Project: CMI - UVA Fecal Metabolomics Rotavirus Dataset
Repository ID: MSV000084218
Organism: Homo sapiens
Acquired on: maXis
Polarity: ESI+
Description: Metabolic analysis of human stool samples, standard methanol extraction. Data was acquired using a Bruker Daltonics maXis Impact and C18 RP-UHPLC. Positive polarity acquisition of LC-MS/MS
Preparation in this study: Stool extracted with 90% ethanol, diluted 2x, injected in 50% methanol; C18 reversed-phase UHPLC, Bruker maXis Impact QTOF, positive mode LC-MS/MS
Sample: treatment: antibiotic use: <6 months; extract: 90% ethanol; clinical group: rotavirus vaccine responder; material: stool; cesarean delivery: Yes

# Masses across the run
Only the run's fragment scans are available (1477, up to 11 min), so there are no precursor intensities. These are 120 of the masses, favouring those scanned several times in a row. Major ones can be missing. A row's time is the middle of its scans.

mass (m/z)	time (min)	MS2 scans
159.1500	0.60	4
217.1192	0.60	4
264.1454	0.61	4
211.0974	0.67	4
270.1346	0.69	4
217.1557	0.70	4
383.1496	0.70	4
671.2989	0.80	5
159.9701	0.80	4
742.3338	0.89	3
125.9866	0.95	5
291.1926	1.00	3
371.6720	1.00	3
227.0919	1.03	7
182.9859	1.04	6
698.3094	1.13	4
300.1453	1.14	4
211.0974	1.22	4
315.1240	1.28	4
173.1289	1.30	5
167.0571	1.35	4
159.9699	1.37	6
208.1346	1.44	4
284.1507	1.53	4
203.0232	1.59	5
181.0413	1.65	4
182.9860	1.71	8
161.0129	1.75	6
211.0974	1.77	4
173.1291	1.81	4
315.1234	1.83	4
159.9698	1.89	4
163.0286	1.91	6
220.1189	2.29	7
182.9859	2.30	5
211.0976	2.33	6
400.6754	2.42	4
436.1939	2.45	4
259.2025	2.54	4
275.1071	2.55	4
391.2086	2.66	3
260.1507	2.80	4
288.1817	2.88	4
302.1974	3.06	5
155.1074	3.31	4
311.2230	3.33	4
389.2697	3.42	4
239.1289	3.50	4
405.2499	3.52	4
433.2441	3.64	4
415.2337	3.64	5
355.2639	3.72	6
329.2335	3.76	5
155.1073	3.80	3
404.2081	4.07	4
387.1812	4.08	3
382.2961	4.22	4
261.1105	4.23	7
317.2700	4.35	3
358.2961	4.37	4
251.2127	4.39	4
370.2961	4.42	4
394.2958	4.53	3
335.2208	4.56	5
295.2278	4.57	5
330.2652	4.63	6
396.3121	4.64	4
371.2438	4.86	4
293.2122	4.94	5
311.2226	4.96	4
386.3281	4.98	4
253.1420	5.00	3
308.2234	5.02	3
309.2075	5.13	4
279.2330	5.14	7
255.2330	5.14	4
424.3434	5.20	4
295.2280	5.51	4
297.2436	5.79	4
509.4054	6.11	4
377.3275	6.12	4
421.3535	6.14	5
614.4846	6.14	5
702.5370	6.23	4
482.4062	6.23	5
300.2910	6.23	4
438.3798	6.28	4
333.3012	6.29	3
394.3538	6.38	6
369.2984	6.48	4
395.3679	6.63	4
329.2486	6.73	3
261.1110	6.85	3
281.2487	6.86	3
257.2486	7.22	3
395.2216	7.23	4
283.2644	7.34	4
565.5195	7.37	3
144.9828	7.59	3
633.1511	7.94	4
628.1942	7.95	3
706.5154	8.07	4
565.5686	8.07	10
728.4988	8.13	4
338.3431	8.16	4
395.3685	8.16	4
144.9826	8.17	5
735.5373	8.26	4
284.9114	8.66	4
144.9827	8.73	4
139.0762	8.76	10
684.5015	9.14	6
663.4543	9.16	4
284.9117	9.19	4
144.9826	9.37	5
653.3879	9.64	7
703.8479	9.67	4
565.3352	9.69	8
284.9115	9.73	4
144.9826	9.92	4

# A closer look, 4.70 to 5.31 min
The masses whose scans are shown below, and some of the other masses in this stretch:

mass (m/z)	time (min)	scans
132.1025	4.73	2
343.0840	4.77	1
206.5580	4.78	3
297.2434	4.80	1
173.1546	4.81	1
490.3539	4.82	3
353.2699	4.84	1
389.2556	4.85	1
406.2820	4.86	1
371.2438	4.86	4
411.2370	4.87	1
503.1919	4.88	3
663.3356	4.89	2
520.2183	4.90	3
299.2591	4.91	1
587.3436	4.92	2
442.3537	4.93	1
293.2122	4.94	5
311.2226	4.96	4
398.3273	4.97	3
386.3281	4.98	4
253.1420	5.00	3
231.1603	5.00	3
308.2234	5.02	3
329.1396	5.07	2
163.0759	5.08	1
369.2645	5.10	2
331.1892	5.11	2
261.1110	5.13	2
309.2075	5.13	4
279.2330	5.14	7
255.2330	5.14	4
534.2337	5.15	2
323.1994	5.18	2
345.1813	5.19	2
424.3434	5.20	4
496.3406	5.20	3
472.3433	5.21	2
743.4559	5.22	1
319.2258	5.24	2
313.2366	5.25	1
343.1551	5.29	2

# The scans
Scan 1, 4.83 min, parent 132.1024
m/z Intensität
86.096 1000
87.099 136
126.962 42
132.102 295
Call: Likely formula C6H13NO2 ([M+H]+, ion C6H14NO2+). Estimated probability 0.92. Likely class: Carboxylic acids and derivatives. This scan alone may not settle the call.
Peaks: 86.096: C5H12N+; 132.102: C6H14NO2+ (precursor)
Chance of each structure for C6H13NO2 [M+H]+: 0.09 2-(propylamino)propanoic acid, CCCNC(C)C(=O)O; 0.08 Leucine, CC(C)CC(N)C(=O)O; 0.83 not listed

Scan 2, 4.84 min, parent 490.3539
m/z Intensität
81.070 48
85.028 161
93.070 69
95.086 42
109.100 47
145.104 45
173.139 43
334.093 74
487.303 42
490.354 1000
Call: Best ion formula, uncertain: C29H48NO5+.

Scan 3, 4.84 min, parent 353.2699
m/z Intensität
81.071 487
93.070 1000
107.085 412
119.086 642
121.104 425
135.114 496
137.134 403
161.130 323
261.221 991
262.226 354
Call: Probably MG 18:3, C21H36O4, as [M+H]+. Some main peaks are unassigned, so the spectrum may be mixed.

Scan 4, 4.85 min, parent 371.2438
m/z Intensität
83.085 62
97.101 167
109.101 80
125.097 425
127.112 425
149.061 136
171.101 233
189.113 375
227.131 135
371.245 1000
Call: Best ion formula, uncertain: C20H35O6+. This scan alone may not settle the call. Estimated probability 0.87.
Peaks: 83.085: C6H11+; 97.101: C7H13+; 109.101: C8H13+; 125.097: C8H13O+; 127.112: C8H15O+; 149.061: C9H9O2+; 171.101: C9H15O3+; 189.113: C9H17O4+; 371.245: C20H35O6+ (precursor)

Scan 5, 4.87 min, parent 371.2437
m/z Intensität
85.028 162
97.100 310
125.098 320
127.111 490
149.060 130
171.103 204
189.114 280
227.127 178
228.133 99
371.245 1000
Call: Best ion formula, uncertain: C20H35O6+. This scan alone may not settle the call.

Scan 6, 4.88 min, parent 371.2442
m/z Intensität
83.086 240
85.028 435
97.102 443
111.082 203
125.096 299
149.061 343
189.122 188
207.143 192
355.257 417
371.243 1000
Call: Best ion formula, uncertain: C20H35O6+. Some main peaks are unassigned, so the spectrum may be mixed.

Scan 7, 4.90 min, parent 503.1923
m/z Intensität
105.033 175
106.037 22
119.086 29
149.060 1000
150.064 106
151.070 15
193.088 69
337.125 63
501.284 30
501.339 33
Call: Likely formula C26H30O10 ([M+H]+, ion C26H31O10+). This scan alone may not settle the call. Estimated probability 0.72.
Peaks: 105.033: C7H5O+; 149.060: C9H9O2+
Chance of each structure for C26H30O10 [M+H]+: 0.12 O=C(CCC(=O)OCCOCCOC(=O)c1ccccc1)OCCOCCOC(=O)c1ccccc1 (in silico); 0.88 not listed

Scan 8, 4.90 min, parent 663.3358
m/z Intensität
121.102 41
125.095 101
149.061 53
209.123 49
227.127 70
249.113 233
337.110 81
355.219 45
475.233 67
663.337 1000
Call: Low-mass fragments fit 121.102 C9H13+. No confident formula. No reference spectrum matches.

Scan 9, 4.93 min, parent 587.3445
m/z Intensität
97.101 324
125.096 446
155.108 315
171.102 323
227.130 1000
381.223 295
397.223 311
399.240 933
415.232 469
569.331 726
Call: Best ion formula, uncertain: C30H51O11+. This scan alone may not settle the call.

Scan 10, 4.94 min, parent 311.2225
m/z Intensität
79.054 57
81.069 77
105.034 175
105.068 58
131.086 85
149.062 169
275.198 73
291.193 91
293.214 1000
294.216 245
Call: Likely formula C18H30O4 ([M+H]+, ion C18H31O4+).

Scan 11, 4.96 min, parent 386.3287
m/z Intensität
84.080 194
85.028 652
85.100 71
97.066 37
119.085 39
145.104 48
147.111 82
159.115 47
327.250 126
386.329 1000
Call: Best ion formula, uncertain: C22H44NO4+. Estimated probability 0.83. Likely class: Fatty Acyls.
Peaks: 84.080: C5H10N+; 85.028: C4H5O2+; 85.100: C6H13+; 119.085: C9H11+; 386.329: C22H44NO4+ (precursor)

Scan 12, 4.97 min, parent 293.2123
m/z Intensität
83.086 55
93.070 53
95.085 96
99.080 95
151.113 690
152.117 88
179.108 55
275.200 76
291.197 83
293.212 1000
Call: Appears at about the same time as scan 10, and the two masses fit one molecule, C18H30O4, as [M+H]+ there and [M+H-H2O]+ here. That would make the ion C18H29O3+.

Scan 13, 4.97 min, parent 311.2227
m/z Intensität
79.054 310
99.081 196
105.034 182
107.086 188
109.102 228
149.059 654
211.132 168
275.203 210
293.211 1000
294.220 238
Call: Likely formula C18H30O4 ([M+H]+, ion C18H31O4+). Estimated probability 0.74.
Peaks: 79.054: C6H7+; 99.081: C6H11O+; 105.034: C7H5O+; 107.086: C8H11+; 109.102: C8H13+; 211.132: C12H19O3+; 293.211: C18H29O3+; 294.220: C18H30O3+•

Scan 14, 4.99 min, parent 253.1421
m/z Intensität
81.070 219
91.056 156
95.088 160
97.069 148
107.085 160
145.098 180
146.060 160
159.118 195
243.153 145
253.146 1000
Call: Low-mass fragments fit 145.098 C6H13N2O2+, 81.070 C6H9+. No confident formula. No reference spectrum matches.

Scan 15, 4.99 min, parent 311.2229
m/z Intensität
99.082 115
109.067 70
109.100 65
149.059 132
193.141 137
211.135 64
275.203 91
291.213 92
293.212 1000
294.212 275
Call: Likely formula C18H30O4 ([M+H]+, ion C18H31O4+). Estimated probability 0.78.
Peaks: 109.100: C8H13+; 293.212: C18H29O3+

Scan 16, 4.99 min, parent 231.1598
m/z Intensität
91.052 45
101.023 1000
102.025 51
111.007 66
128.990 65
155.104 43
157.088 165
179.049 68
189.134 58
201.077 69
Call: Likely formula C12H22O4 ([M+H]+, ion C12H23O4+). This scan alone may not settle the call. Estimated probability 0.71.
Peaks: 101.023: C4H5O3+
Chance of each structure for C12H22O4 [M+H]+: 0.19 Dibutyl succinate, CCCCOC(=O)CCC(=O)OCCCC; 0.03 Di-tert-butyl succinate, CC(C)(C)OC(=O)CCC(=O)OC(C)(C)C; 0.78 not listed

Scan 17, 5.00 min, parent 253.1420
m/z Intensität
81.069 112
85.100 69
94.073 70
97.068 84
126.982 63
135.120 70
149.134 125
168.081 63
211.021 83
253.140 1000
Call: Appears at about the same time as scan 16, and together they fit one molecule, C12H22O4, as [M+H]+ there and [M+Na]+ here. The ion is then C12H22NaO4+.

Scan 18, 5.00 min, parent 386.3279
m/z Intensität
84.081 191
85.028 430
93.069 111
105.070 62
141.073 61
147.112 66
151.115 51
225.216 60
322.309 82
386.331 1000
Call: Low-mass fragments fit 105.070 C8H9+, 85.028 C4H5O2+, 84.081 C5H10N+. Formula candidates: C22H44NO4+ 0.14. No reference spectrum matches.

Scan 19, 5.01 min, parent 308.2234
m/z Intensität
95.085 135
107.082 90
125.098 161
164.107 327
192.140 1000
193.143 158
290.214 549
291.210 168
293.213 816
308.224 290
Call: Ion formula C18H30NO3+; adduct and structure open. This scan alone may not settle the call.

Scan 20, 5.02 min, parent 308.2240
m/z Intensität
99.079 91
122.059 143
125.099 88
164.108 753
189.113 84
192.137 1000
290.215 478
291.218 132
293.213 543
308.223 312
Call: Ion formula C18H30NO3+; adduct and structure open. This scan alone may not settle the call.

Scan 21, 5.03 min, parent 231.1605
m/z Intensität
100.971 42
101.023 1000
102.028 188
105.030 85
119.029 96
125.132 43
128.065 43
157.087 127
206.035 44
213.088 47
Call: Likely formula C12H22O4 ([M+H]+, ion C12H23O4+). This scan alone may not settle the call. Estimated probability 0.70.
Peaks: 101.023: C4H5O3+; 125.132: C9H17+; 157.087: C8H13O3+
Chance of each structure for C12H22O4 [M+H]+: 0.19 Dibutyl succinate, CCCCOC(=O)CCC(=O)OCCCC; 0.03 Di-tert-butyl succinate, CC(C)(C)OC(=O)CCC(=O)OC(C)(C)C; 0.78 not listed

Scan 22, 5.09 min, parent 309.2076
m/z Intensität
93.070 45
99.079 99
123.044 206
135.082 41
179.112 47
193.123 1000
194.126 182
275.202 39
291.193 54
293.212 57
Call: Tentatively the lipid FA 18:4;O2 (C18H28O4, [M+H]+). This scan alone may not settle the call. Estimated probability 0.57.
Peaks: 93.070: C7H9+; 123.044: C7H7O2+; 135.082: C9H11O+; 193.123: C12H17O2+

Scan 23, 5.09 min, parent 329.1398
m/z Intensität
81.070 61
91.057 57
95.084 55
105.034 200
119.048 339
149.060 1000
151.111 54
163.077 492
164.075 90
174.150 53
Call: Likely formula C19H20O5 ([M+H]+, ion C19H21O5+). This scan alone may not settle the call. Estimated probability 0.81.
Peaks: 81.070: C6H9+; 105.034: C7H5O+; 149.060: C9H9O2+; 163.077: C10H11O2+

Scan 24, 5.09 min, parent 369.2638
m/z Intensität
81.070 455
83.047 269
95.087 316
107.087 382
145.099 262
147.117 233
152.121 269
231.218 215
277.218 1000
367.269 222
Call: Low-mass fragments fit 147.117 C11H15+, 81.070 C6H9+. No confident formula. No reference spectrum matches.

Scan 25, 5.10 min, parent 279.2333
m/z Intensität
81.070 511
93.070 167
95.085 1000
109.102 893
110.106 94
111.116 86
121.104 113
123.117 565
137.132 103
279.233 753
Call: Probably FA 18:3, C18H30O2, as [M+H]+. Estimated probability 0.80.
Peaks: 81.070: C6H9+; 93.070: C7H9+; 95.085: C7H11+; 109.102: C8H13+; 123.117: C9H15+; 137.132: C10H17+; 279.233: C18H31O2+ (precursor)

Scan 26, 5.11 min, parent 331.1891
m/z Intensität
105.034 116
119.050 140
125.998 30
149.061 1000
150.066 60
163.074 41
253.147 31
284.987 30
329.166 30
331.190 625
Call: Appears at about the same time as scan 22, and the two masses fit one molecule, C18H28O4, as [M+H]+ there and [M+Na]+ here. So this ion is probably C18H28NaO4+.
Peaks: 105.034: C7H5O+; 119.050: C8H7O+; 149.061: C9H9O2+; 331.190: C18H28NaO4+ (precursor)

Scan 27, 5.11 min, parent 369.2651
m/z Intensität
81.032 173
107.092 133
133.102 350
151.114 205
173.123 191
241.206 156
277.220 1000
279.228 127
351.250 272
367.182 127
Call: Best ion formula, uncertain: C21H37O5+. Some main peaks are unassigned, so the spectrum may be mixed.

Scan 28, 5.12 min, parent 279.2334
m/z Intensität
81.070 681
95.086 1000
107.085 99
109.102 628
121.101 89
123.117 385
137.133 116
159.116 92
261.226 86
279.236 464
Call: Probably FA 18:3, C18H30O2, as [M+H]+. Estimated probability 0.81.
Peaks: 81.070: C6H9+; 95.086: C7H11+; 109.102: C8H13+; 121.101: C9H13+; 123.117: C9H15+; 137.133: C10H17+; 279.236: C18H31O2+ (precursor)

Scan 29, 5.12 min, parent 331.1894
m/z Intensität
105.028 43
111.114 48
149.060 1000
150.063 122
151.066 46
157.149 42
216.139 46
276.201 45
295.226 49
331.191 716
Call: Elutes with scan 22, and the two masses fit one molecule, C18H28O4, as [M+H]+ there and [M+Na]+ here. That would make the ion C18H28NaO4+.
Peaks: 149.060: C9H9O2+; 331.191: C18H28NaO4+ (precursor)

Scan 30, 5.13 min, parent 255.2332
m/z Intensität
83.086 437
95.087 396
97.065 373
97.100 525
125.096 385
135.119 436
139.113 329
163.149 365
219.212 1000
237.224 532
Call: Ion formula C16H31O2+; adduct and structure open.

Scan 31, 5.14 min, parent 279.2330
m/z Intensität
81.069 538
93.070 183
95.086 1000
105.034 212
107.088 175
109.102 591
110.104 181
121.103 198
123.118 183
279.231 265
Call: Ion formula C18H31O2+; adduct and structure open. This scan alone may not settle the call. Estimated probability 0.98.
Peaks: 93.070: C7H9+; 95.086: C7H11+; 105.034: C7H5O+; 109.102: C8H13+; 123.118: C9H15+; 279.231: C18H31O2+ (precursor)

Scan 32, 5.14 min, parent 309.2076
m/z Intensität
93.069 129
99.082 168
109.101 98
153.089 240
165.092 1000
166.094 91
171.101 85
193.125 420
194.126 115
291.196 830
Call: Likely formula C18H28O4 ([M+H]+, ion C18H29O4+). This scan alone may not settle the call. Estimated probability 0.74.
Peaks: 109.101: C8H13+; 165.092: C10H13O2+; 171.101: C9H15O3+; 291.196: C18H27O3+

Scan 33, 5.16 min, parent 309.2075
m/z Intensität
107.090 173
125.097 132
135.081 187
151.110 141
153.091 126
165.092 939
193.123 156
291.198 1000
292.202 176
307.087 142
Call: Best ion formula, uncertain: C18H29O4+. This scan alone may not settle the call.

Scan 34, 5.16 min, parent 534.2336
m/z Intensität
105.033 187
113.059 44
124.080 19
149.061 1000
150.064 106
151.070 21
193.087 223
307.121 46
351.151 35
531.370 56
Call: Likely formula C27H32O10 ([M+NH4]+, ion C27H36NO10+). This scan alone may not settle the call. Estimated probability 0.80.
Peaks: 105.033: C7H5O+; 149.061: C9H9O2+; 193.087: C11H13O3+
Chance of each structure for C27H32O10 [M+NH4]+: 0.12 O=C(CCCC(=O)OCCOCCOC(=O)c1ccccc1)OCCOCCOC(=O)c1ccccc1 (in silico); 0.88 not listed

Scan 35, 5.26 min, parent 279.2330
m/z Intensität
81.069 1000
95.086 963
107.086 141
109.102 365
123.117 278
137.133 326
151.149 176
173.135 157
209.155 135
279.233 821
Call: Probably FA 18:3, C18H30O2, as [M+H]+. Estimated probability 0.83.
Peaks: 81.069: C6H9+; 95.086: C7H11+; 107.086: C8H11+; 109.102: C8H13+; 123.117: C9H15+; 137.133: C10H17+; 151.149: C11H19+; 209.155: C13H21O2+; 279.233: C18H31O2+ (precursor)

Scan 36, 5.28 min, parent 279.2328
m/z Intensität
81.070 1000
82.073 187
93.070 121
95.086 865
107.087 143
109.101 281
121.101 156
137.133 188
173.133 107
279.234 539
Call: Probably FA 18:3, C18H30O2, as [M+H]+. Estimated probability 0.81.
Peaks: 81.070: C6H9+; 93.070: C7H9+; 95.086: C7H11+; 109.101: C8H13+; 121.101: C9H13+; 137.133: C10H17+; 279.234: C18H31O2+ (precursor)

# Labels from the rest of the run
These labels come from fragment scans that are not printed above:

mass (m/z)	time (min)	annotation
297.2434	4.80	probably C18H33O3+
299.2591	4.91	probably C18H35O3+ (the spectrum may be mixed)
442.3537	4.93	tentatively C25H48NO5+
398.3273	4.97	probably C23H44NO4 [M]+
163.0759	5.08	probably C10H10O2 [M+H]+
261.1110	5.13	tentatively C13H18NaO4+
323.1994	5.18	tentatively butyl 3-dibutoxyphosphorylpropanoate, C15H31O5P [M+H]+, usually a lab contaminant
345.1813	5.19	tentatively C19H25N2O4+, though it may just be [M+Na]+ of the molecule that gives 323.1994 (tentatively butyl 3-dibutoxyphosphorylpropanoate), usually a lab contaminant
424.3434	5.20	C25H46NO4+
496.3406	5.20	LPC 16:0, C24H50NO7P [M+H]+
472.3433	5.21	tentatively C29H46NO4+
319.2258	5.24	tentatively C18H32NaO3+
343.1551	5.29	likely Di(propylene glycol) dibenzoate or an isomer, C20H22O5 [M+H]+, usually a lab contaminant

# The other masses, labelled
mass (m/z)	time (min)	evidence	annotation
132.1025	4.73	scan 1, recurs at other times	probably C6H13NO2 [M+H]+ (perhaps background, or a peak's tail)
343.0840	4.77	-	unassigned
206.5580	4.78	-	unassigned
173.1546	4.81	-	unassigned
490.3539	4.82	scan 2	tentatively C29H48NO5+
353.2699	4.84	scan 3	likely MG 18:3, C21H36O4 [M+H]+ (the spectrum may be mixed)
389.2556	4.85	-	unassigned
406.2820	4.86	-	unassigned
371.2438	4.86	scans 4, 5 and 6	tentatively C20H35O6+
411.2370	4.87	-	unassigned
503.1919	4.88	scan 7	probably C26H30O10 [M+H]+
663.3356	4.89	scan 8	unassigned
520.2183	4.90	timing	probably [M+NH4]+ of the molecule that gives 503.1919 (C26H30O10)
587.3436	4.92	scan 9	tentatively C30H51O11+
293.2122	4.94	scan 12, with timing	probably [M+H-H2O]+ of the molecule that gives 311.2226 (C18H30O4)
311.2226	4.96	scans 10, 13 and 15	probably C18H30O4 [M+H]+
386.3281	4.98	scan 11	tentatively C22H44NO4+
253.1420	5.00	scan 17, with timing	probably [M+Na]+ of the molecule that gives 231.1603 (C12H22O4)
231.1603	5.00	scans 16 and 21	probably C12H22O4 [M+H]+
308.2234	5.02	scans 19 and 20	probably C18H30NO3+
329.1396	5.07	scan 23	probably C19H20O5 [M+H]+
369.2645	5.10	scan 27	tentatively C21H37O5+ (the spectrum may be mixed)
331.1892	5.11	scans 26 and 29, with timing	probably [M+Na]+ of the molecule that gives 309.2075 (tentatively FA 18:4;O2)
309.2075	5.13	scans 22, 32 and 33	tentatively FA 18:4;O2, C18H28O4 [M+H]+
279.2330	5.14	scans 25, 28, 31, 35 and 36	likely FA 18:3, C18H30O2 [M+H]+
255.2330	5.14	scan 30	probably C16H31O2+
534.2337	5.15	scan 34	probably C27H32O10 [M+NH4]+
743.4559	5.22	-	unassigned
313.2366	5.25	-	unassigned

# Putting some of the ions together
- At 4.88 min, 2 masses probably come from one molecule, C26H30O10: 503.1919 [M+H]+ and 520.2183 [M+NH4]+.
- At 4.96 min, 2 masses probably come from one molecule, C18H30O4: 311.2226 [M+H]+ and 293.2122 [M+H-H2O]+.
- At 5.00 min, 2 masses probably come from one molecule, C12H22O4: 231.1603 [M+H]+ and 253.1420 [M+Na]+.
- At 5.13 min, 2 masses probably come from one molecule, tentatively FA 18:4;O2 (C18H28O4): 309.2075 [M+H]+ and 331.1892 [M+Na]+.